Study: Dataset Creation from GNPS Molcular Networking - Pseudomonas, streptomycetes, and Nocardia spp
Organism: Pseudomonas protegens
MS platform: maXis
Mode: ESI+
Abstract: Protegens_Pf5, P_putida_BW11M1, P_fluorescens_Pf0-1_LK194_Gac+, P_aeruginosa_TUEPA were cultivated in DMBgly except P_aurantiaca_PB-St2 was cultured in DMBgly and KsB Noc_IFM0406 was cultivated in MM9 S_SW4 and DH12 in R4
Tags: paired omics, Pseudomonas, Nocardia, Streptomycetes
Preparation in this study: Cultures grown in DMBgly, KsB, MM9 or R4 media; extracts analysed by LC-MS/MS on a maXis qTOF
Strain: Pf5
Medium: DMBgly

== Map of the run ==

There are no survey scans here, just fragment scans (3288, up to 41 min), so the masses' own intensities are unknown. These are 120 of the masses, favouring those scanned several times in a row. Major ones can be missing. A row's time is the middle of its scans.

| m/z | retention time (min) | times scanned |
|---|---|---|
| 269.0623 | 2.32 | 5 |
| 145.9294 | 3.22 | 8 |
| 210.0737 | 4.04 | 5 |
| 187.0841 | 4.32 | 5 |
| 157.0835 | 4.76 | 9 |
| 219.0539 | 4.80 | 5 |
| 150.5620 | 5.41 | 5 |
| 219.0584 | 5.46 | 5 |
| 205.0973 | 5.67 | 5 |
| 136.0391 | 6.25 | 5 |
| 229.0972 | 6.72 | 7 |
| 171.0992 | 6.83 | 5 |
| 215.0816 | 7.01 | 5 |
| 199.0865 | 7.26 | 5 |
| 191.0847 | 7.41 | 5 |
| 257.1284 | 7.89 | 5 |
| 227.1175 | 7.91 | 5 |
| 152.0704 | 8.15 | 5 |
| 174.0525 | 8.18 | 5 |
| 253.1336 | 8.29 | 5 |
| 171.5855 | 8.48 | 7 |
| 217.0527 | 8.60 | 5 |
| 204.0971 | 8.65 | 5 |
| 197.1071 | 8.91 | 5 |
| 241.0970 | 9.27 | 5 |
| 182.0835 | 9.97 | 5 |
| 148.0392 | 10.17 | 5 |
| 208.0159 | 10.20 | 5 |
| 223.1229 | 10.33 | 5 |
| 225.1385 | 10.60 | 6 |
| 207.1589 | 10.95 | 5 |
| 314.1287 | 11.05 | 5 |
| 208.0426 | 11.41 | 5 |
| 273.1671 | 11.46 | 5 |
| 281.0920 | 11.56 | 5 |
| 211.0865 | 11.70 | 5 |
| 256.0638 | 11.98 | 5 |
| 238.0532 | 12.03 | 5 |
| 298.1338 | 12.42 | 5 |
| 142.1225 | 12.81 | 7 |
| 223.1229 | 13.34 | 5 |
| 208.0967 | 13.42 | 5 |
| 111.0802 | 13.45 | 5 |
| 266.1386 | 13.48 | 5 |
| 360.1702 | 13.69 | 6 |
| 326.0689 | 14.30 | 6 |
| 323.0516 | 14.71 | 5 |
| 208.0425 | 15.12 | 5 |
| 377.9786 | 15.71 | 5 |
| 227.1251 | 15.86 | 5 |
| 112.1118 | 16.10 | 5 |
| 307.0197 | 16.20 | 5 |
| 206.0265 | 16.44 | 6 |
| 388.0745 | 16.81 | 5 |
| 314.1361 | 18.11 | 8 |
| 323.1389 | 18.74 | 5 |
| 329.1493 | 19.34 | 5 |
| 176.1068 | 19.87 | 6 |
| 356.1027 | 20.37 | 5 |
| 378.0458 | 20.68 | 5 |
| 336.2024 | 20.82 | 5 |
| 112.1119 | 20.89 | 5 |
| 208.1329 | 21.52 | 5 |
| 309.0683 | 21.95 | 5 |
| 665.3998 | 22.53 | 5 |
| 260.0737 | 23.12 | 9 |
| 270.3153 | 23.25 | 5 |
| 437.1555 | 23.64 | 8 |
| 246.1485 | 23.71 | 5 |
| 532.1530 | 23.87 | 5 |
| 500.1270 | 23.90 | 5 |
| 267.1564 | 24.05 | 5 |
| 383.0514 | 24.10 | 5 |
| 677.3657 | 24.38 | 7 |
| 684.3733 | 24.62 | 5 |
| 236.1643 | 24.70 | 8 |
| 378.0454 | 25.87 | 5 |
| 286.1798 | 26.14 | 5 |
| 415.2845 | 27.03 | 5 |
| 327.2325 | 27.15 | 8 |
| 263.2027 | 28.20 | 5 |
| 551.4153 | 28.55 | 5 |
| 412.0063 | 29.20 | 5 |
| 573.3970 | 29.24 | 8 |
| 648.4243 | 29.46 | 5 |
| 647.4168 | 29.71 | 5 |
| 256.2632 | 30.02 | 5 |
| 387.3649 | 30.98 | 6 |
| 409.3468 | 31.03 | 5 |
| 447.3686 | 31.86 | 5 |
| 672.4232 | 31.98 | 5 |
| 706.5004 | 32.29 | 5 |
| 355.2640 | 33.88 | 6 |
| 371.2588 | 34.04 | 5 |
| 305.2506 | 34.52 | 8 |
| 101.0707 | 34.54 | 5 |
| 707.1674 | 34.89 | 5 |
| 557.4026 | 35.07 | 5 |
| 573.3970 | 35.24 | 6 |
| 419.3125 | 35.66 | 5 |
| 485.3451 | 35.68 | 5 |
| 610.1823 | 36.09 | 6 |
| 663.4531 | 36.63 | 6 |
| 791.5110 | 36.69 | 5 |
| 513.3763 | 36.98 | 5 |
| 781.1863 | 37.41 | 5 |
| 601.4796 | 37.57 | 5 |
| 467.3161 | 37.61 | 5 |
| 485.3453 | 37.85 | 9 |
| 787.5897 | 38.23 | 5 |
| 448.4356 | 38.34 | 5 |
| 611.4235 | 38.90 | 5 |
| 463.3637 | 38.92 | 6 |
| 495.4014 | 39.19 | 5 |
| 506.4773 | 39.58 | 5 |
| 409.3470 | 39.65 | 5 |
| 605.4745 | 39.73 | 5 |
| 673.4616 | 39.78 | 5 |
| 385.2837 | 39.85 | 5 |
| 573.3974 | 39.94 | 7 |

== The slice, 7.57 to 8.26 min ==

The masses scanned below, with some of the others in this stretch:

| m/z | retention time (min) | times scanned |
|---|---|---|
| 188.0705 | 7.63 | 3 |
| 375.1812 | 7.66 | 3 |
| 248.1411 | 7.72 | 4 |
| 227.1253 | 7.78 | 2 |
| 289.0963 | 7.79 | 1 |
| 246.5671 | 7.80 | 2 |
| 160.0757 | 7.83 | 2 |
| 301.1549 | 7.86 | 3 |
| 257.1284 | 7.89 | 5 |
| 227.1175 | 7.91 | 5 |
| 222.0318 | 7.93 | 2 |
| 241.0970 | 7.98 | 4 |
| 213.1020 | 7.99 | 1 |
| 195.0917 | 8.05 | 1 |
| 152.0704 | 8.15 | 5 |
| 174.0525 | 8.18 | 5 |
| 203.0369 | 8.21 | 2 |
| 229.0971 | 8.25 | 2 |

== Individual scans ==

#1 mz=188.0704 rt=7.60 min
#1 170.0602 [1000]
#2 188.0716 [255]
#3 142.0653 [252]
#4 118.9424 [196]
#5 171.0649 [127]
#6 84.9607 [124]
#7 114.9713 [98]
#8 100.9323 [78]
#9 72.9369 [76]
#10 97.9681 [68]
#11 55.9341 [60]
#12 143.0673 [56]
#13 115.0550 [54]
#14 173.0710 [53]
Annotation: Ion formula C11H10NO2+; adduct and structure open. (p = 1.00).
Assigned peaks:
115.0550 C9H7+ (C2H3NO2 lost)
142.0653 C10H8N+ (CH2O2 lost)
170.0602 C11H8NO+ (H2O lost)
188.0716 C11H10NO2+ precursor

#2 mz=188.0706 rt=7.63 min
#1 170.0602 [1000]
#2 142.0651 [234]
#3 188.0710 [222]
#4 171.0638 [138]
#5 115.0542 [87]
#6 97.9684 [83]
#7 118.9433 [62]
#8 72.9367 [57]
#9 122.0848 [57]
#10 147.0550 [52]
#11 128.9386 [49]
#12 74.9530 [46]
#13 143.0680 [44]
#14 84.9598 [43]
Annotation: Ion formula C11H10NO2+; adduct and structure open. (p = 1.00).
Assigned peaks:
115.0542 C9H7+ (C2H3NO2 lost)
142.0651 C10H8N+ (CH2O2 lost)
170.0602 C11H8NO+ (H2O lost)
188.0710 C11H10NO2+ precursor

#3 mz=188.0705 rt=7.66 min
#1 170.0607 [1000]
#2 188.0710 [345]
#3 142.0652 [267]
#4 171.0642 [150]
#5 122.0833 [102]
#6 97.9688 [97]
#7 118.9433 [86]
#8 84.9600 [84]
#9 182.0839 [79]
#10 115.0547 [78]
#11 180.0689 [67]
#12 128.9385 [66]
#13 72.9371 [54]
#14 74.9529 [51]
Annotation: Ion formula C11H10NO2+; adduct and structure open. (p = 1.00).
Assigned peaks:
115.0547 C9H7+ (C2H3NO2 lost)
142.0652 C10H8N+ (CH2O2 lost)
170.0607 C11H8NO+ (H2O lost)
188.0710 C11H10NO2+ precursor

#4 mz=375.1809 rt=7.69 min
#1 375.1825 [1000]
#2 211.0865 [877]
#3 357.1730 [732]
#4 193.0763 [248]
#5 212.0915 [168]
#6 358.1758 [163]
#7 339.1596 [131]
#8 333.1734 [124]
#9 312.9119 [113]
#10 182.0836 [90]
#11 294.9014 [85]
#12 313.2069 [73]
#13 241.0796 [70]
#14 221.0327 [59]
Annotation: Likely formula C22H22N4O2 ([M+H]+, ion C22H23N4O2+). (p = 0.82).
Assigned peaks:
182.0836 C12H10N2+•
193.0763 C13H9N2+
211.0865 C13H11N2O+
339.1596 C22H19N4+ (2 H2O lost)
357.1730 C22H21N4O+ (H2O lost)
375.1825 C22H23N4O2+ precursor

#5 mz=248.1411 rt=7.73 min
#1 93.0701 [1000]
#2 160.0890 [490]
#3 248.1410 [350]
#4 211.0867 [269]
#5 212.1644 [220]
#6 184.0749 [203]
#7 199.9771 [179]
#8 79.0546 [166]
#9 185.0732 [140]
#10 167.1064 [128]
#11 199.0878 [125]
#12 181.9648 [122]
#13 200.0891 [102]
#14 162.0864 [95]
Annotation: Neutral losses: HCl to 212.1644. Fragments with one fitting formula: 93.0701 C7H9+, 79.0546 C6H7+.

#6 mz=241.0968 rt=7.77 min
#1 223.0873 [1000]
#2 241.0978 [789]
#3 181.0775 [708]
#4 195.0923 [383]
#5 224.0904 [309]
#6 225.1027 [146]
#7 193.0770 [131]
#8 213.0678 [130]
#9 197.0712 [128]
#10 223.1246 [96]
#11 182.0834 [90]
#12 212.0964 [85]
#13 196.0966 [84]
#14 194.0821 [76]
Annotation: Likely formula C14H12N2O2 ([M+H]+, ion C14H13N2O2+). (p = 0.83).
Ranked candidates for C14H12N2O2 [M+H]+:
O=C(O)CCc1nccc2c1[nH]c1ccccc12, p=0.18
other, p=0.82
Assigned peaks:
193.0770 C13H9N2+ (CH4O2 lost)
195.0923 C13H11N2+ (CH2O2 lost)
197.0712 C12H9N2O+ (C2H4O lost)
223.0873 C14H11N2O+ (H2O lost)
241.0978 C14H13N2O2+ precursor

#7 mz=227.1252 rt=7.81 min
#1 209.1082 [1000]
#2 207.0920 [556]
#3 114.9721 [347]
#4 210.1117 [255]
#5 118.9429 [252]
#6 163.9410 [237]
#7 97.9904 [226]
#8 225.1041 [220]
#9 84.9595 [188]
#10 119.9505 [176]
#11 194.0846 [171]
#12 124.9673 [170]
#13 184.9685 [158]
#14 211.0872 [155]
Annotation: Unknown.

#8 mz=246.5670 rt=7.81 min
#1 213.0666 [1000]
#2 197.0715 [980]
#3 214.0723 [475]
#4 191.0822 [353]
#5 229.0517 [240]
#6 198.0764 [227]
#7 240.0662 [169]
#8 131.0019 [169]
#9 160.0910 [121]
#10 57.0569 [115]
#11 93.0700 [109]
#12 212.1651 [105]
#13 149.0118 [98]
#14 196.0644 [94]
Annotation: No confident match or formula.

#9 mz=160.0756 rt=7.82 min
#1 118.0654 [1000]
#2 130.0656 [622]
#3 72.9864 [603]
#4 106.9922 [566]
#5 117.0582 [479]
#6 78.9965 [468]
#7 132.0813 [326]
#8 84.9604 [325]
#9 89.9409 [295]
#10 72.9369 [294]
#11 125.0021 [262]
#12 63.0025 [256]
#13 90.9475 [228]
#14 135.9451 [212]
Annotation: [M+H]+ of C10H9NO; best candidate, uncertain: Indole-3-acetaldehyde, O=CCc1c[nH]c2ccccc12. Some main peaks are unassigned, so the spectrum may be mixed.

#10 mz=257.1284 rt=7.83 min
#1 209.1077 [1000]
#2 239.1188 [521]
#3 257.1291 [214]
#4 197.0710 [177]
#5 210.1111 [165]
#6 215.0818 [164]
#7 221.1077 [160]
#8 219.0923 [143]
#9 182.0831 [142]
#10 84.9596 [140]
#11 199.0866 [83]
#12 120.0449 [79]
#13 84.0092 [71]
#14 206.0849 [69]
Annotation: Ion formula C15H17N2O2+; adduct and structure open. (p = 1.00).
Assigned peaks:
120.0449 C7H6NO+
197.0710 C12H9N2O+ (C3H8O lost)
199.0866 C12H11N2O+ (C3H6O lost)
209.1077 C14H13N2+ (CH4O2 lost)
215.0818 C12H11N2O2+ (C3H6 lost)
221.1077 C15H13N2+ (2 H2O lost)
239.1188 C15H15N2O+ (H2O lost)
257.1291 C15H17N2O2+ precursor

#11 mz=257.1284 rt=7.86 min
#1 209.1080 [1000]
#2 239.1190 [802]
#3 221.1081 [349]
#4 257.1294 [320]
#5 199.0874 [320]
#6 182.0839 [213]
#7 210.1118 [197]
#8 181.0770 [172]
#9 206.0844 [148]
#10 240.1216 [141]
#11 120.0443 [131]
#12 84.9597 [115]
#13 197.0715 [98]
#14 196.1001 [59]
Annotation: Ion formula C15H17N2O2+; adduct and structure open. (p = 1.00).
Assigned peaks:
120.0443 C7H6NO+
181.0770 C12H9N2+ (C3H8O2 lost)
182.0839 C12H10N2+•
197.0715 C12H9N2O+ (C3H8O lost)
199.0874 C12H11N2O+ (C3H6O lost)
206.0844 C14H10N2+•
209.1080 C14H13N2+ (CH4O2 lost)
221.1081 C15H13N2+ (2 H2O lost)
239.1190 C15H15N2O+ (H2O lost)
257.1294 C15H17N2O2+ precursor

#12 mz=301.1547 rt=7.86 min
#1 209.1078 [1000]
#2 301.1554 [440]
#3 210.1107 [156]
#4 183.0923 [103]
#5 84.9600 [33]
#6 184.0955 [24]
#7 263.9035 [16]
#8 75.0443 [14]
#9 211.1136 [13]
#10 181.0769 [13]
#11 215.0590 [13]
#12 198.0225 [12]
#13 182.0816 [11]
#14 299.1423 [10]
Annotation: Candidate ion formulas, none certain: C17H21N2O3+, score 0.59. The first would be C17H20N2O3 as [M+H]+. If C17H21N2O3+: assigned product ions: 209.1078 C14H13N2+, 183.0923 C12H11N2+.

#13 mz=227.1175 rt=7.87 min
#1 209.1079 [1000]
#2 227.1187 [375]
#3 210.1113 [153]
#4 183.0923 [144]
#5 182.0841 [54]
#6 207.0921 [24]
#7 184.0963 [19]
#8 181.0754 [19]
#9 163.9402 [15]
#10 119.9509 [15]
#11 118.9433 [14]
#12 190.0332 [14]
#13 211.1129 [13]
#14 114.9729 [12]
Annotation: Ion formula C14H15N2O+; adduct and structure open. (p = 1.00).
Assigned peaks:
183.0923 C12H11N2+ (C2H4O lost)
209.1079 C14H13N2+ (H2O lost)
227.1187 C14H15N2O+ precursor

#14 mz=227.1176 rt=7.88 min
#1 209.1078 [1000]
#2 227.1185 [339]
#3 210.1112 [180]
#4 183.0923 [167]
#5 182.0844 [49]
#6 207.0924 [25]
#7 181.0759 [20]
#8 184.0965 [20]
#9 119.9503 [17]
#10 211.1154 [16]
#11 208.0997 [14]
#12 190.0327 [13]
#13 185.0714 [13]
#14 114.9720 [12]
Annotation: Ion formula C14H15N2O+; adduct and structure open. (p = 1.00).
Assigned peaks:
183.0923 C12H11N2+ (C2H4O lost)
209.1078 C14H13N2+ (H2O lost)
227.1185 C14H15N2O+ precursor

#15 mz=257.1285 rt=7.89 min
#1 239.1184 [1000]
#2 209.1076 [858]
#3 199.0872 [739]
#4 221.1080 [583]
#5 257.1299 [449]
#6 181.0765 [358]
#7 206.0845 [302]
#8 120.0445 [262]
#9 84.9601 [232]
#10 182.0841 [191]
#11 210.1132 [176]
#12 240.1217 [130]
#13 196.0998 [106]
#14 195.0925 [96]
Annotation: Ion formula C15H17N2O2+; adduct and structure open. (p = 1.00).
Assigned peaks:
120.0445 C7H6NO+
181.0765 C12H9N2+ (C3H8O2 lost)
182.0841 C12H10N2+•
195.0925 C13H11N2+ (C2H6O2 lost)
196.0998 C13H12N2+•
199.0872 C12H11N2O+ (C3H6O lost)
206.0845 C14H10N2+•
209.1076 C14H13N2+ (CH4O2 lost)
221.1080 C15H13N2+ (2 H2O lost)
239.1184 C15H15N2O+ (H2O lost)
257.1299 C15H17N2O2+ precursor

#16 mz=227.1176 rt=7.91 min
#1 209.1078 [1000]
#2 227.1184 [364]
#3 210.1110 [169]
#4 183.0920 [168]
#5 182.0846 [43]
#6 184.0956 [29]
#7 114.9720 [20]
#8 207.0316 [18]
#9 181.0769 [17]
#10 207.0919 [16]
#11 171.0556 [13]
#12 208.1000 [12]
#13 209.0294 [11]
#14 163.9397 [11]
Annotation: Ion formula C14H15N2O+; adduct and structure open. (p = 1.00).
Assigned peaks:
183.0920 C12H11N2+ (C2H4O lost)
209.1078 C14H13N2+ (H2O lost)
227.1184 C14H15N2O+ precursor

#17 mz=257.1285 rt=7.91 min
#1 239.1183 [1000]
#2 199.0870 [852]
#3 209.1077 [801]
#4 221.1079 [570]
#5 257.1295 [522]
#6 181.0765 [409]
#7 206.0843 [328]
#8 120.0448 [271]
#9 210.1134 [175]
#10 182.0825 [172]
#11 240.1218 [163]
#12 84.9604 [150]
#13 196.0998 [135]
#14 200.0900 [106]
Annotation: Ion formula C15H17N2O2+; adduct and structure open. (p = 1.00).
Assigned peaks:
120.0448 C7H6NO+
181.0765 C12H9N2+ (C3H8O2 lost)
196.0998 C13H12N2+•
199.0870 C12H11N2O+ (C3H6O lost)
206.0843 C14H10N2+•
209.1077 C14H13N2+ (CH4O2 lost)
221.1079 C15H13N2+ (2 H2O lost)
239.1183 C15H15N2O+ (H2O lost)
257.1295 C15H17N2O2+ precursor

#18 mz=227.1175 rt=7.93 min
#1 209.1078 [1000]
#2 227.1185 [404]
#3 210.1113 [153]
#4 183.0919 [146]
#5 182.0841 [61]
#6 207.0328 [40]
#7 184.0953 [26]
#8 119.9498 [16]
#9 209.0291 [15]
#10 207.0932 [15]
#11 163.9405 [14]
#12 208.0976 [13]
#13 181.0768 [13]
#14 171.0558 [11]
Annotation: Ion formula C14H15N2O+; adduct and structure open. (p = 1.00).
Assigned peaks:
183.0919 C12H11N2+ (C2H4O lost)
209.1078 C14H13N2+ (H2O lost)
227.1185 C14H15N2O+ precursor

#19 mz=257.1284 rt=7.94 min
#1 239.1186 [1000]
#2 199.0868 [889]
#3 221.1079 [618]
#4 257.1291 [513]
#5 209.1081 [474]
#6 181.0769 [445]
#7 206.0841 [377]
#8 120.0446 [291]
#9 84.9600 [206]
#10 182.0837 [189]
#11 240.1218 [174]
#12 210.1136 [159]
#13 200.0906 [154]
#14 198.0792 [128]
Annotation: Ion formula C15H17N2O2+; adduct and structure open. (p = 1.00).
Assigned peaks:
120.0446 C7H6NO+
181.0769 C12H9N2+ (C3H8O2 lost)
182.0837 C12H10N2+•
198.0792 C12H10N2O+•
199.0868 C12H11N2O+ (C3H6O lost)
206.0841 C14H10N2+•
209.1081 C14H13N2+ (CH4O2 lost)
221.1079 C15H13N2+ (2 H2O lost)
239.1186 C15H15N2O+ (H2O lost)
257.1291 C15H17N2O2+ precursor

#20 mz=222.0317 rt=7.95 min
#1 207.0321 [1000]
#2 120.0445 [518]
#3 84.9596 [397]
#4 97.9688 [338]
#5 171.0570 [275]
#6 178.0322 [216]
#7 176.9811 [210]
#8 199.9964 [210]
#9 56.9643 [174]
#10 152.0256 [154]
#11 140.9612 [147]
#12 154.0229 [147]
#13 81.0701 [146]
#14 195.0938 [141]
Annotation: Tentative composition C11H9ClNO2+. A better scan would help confirm this. Some main peaks are unassigned, so the spectrum may be mixed.

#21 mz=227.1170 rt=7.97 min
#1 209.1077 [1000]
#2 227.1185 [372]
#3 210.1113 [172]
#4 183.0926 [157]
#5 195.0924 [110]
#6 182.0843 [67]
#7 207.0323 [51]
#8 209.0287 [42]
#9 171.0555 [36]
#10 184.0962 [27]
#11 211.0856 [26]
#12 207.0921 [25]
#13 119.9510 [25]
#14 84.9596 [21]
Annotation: Ion formula C14H15N2O+; adduct and structure open. (p = 1.00).
Assigned peaks:
183.0926 C12H11N2+ (C2H4O lost)
195.0924 C13H11N2+ (CH4O lost)
209.1077 C14H13N2+ (H2O lost)
227.1185 C14H15N2O+ precursor

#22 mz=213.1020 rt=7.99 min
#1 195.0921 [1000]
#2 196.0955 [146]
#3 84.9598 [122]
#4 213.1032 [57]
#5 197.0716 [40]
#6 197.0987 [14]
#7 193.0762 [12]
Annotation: Likely formula C13H12N2O ([M+H]+, ion C13H13N2O+). (p = 0.95).
Ranked candidates for C13H12N2O [M+H]+:
Cordysinin C, CC(O)c1nccc2c1[nH]c1ccccc12, p=0.08
2-(9H-beta-Carbolin-1-yl)ethanol, OCCc1nccc2c1[nH]c1ccccc12, p=0.06
1-(1H-perimidin-2-yl)ethanol, CC(O)C1=Nc2cccc3cccc(c23)N1, p=0.04
1-(9H-pyrido[3,4-b]indol-3-yl)ethanol, CC(O)c1cc2c(cn1)[nH]c1ccccc12, p=0.03
other, p=0.79
Assigned peaks:
195.0921 C13H11N2+ (H2O lost)
197.0716 C12H9N2O+ (CH4 lost)
213.1032 C13H13N2O+ precursor

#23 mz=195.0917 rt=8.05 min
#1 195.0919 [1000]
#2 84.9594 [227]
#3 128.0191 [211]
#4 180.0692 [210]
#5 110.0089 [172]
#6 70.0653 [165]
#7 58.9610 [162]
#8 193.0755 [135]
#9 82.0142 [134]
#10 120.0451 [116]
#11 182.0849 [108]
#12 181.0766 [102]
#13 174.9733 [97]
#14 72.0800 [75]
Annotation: Tentative composition C13H11N2+. A better scan would help confirm this.

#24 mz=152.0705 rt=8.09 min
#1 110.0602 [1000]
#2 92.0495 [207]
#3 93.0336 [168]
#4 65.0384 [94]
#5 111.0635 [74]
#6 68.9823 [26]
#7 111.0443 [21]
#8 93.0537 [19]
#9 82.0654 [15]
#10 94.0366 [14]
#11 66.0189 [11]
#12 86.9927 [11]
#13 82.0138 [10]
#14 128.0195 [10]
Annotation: Likely formula C8H9NO2 ([M+H]+, ion C8H10NO2+). (p = 0.96).
Ranked candidates for C8H9NO2 [M+H]+:
Acetaminophen, CC(=O)Nc1ccc(O)cc1, p=0.43
2-Acetamidophenol, CC(=O)Nc1ccccc1O, p=0.18
other, p=0.39
Assigned peaks:
65.0384 C5H5+ (C3H5NO2 lost)
92.0495 C6H6N+ (C2H4O2 lost)
93.0336 C6H5O+ (C2H5NO lost)
110.0602 C6H8NO+ (C2H2O lost)

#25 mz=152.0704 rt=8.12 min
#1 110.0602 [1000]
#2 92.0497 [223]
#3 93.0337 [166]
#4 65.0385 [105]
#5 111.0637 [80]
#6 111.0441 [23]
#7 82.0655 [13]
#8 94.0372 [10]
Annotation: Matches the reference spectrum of Acetaminophen. Formula C8H9NO2, ion [M+H]+, structure CC(=O)Nc1ccc(O)cc1. Ambiguous: 3-Acetamidophenol (CC(=O)Nc1cccc(O)c1) fits too.
Assigned peaks:
92.0497 C6H6N+ (C2H4O2 lost)
93.0337 C6H5O+ (C2H5NO lost)
110.0602 C6H8NO+ (C2H2O lost)
111.0441 C6H7O2+ (C2H3N lost)

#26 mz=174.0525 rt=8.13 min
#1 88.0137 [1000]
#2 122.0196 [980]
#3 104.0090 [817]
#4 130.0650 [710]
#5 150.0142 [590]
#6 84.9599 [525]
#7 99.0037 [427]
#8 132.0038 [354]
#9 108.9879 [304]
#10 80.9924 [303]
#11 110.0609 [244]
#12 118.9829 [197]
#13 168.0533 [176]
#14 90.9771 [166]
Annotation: Appears at about the same time as scan 25, and together they fit one molecule, C8H9NO2, as [M+H]+ there and [M+Na]+ here. So this ion is probably C8H9NNaO2+.

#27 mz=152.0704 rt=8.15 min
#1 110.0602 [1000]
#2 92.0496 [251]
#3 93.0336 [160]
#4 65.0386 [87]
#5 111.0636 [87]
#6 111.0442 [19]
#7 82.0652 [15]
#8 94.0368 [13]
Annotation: Ion formula C8H10NO2+; adduct and structure open. (p = 1.00).
Assigned peaks:
65.0386 C5H5+ (C3H5NO2 lost)
92.0496 C6H6N+ (C2H4O2 lost)
93.0336 C6H5O+ (C2H5NO lost)
110.0602 C6H8NO+ (C2H2O lost)

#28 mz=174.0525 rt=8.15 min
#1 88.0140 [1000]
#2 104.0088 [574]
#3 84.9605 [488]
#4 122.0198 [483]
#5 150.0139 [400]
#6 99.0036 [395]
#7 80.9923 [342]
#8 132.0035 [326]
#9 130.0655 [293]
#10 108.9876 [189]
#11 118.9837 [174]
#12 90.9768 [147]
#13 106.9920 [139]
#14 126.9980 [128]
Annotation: Elutes with scan 25, and together they fit one molecule, C8H9NO2, as [M+H]+ there and [M+Na]+ here. The ion is then C8H9NNaO2+.

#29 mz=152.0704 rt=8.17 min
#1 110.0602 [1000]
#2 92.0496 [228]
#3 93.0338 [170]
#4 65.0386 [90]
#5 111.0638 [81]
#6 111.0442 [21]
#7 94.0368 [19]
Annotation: Ion formula C8H10NO2+; adduct and structure open. (p = 1.00).
Assigned peaks:
65.0386 C5H5+ (C3H5NO2 lost)
92.0496 C6H6N+ (C2H4O2 lost)
93.0338 C6H5O+ (C2H5NO lost)
110.0602 C6H8NO+ (C2H2O lost)

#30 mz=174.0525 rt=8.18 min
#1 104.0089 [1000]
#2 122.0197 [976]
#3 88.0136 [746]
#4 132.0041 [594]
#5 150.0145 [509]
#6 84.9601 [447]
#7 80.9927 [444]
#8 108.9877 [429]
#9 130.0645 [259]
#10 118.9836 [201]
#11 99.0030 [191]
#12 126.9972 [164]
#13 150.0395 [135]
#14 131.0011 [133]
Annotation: Appears at about the same time as scan 25, and the two masses fit one molecule, C8H9NO2, as [M+H]+ there and [M+Na]+ here. So this ion is probably C8H9NNaO2+.

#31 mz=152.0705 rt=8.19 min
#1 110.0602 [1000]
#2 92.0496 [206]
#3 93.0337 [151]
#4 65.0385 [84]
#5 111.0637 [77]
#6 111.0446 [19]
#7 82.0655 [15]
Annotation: Ion formula C8H10NO2+; adduct and structure open. (p = 1.00).
Assigned peaks:
65.0385 C5H5+ (C3H5NO2 lost)
92.0496 C6H6N+ (C2H4O2 lost)
93.0337 C6H5O+ (C2H5NO lost)
110.0602 C6H8NO+ (C2H2O lost)

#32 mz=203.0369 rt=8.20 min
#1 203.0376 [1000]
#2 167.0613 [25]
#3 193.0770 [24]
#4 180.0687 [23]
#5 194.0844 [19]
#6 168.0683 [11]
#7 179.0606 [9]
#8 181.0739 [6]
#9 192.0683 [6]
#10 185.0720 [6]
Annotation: Neutral losses: HCl to 167.0613. Fragments with one fitting formula: 167.0613 C11H7N2+.

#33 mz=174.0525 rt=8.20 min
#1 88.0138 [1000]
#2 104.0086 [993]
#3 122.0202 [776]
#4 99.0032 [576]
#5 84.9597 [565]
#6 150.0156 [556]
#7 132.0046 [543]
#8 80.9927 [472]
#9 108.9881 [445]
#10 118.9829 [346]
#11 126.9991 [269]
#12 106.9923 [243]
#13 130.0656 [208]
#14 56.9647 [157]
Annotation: Elutes with scan 25, and together they fit one molecule, C8H9NO2, as [M+H]+ there and [M+Na]+ here. So this ion is probably C8H9NNaO2+.

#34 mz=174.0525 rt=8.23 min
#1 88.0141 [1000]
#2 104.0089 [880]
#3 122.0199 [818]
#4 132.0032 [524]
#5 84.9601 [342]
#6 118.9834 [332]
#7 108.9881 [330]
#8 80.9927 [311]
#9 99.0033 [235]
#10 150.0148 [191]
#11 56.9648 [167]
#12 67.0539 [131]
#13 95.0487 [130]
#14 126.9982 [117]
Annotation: Comes out with scan 25, and the two masses fit one molecule, C8H9NO2, as [M+H]+ there and [M+Na]+ here. The ion is then C8H9NNaO2+.

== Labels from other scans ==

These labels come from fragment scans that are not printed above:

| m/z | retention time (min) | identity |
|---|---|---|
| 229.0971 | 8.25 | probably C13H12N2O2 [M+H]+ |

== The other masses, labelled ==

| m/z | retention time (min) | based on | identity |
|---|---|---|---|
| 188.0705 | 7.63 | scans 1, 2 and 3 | C11H10NO2+ |
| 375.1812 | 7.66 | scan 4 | probably C22H22N4O2 [M+H]+ |
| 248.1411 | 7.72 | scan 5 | unknown |
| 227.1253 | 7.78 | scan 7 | unknown |
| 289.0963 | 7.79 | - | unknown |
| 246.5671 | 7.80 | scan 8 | unknown |
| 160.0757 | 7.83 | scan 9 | tentatively Indole-3-acetaldehyde, C10H9NO [M+H]+ (the spectrum may be mixed) |
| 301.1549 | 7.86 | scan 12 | unknown |
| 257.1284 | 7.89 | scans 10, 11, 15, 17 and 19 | C15H17N2O2+ |
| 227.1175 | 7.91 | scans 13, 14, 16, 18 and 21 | C14H15N2O+ |
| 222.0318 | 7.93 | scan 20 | tentatively C11H9ClNO2+ (the spectrum may be mixed) |
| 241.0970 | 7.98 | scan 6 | probably C14H12N2O2 [M+H]+ |
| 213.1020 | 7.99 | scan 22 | probably C13H12N2O [M+H]+ |
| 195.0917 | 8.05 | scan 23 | tentatively C13H11N2+ |
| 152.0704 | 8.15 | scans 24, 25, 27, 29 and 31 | putatively Acetaminophen or an isomer, C8H9NO2 [M+H]+ |
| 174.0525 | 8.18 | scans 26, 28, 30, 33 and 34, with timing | probably [M+Na]+ of the molecule that gives 152.0704 (putatively Acetaminophen or an isomer) |
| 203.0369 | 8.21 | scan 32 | unknown |

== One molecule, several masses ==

- At 8.15 min, 2 masses probably come from one molecule, putatively Acetaminophen or an isomer (C8H9NO2): 152.0704 [M+H]+ and 174.0525 [M+Na]+.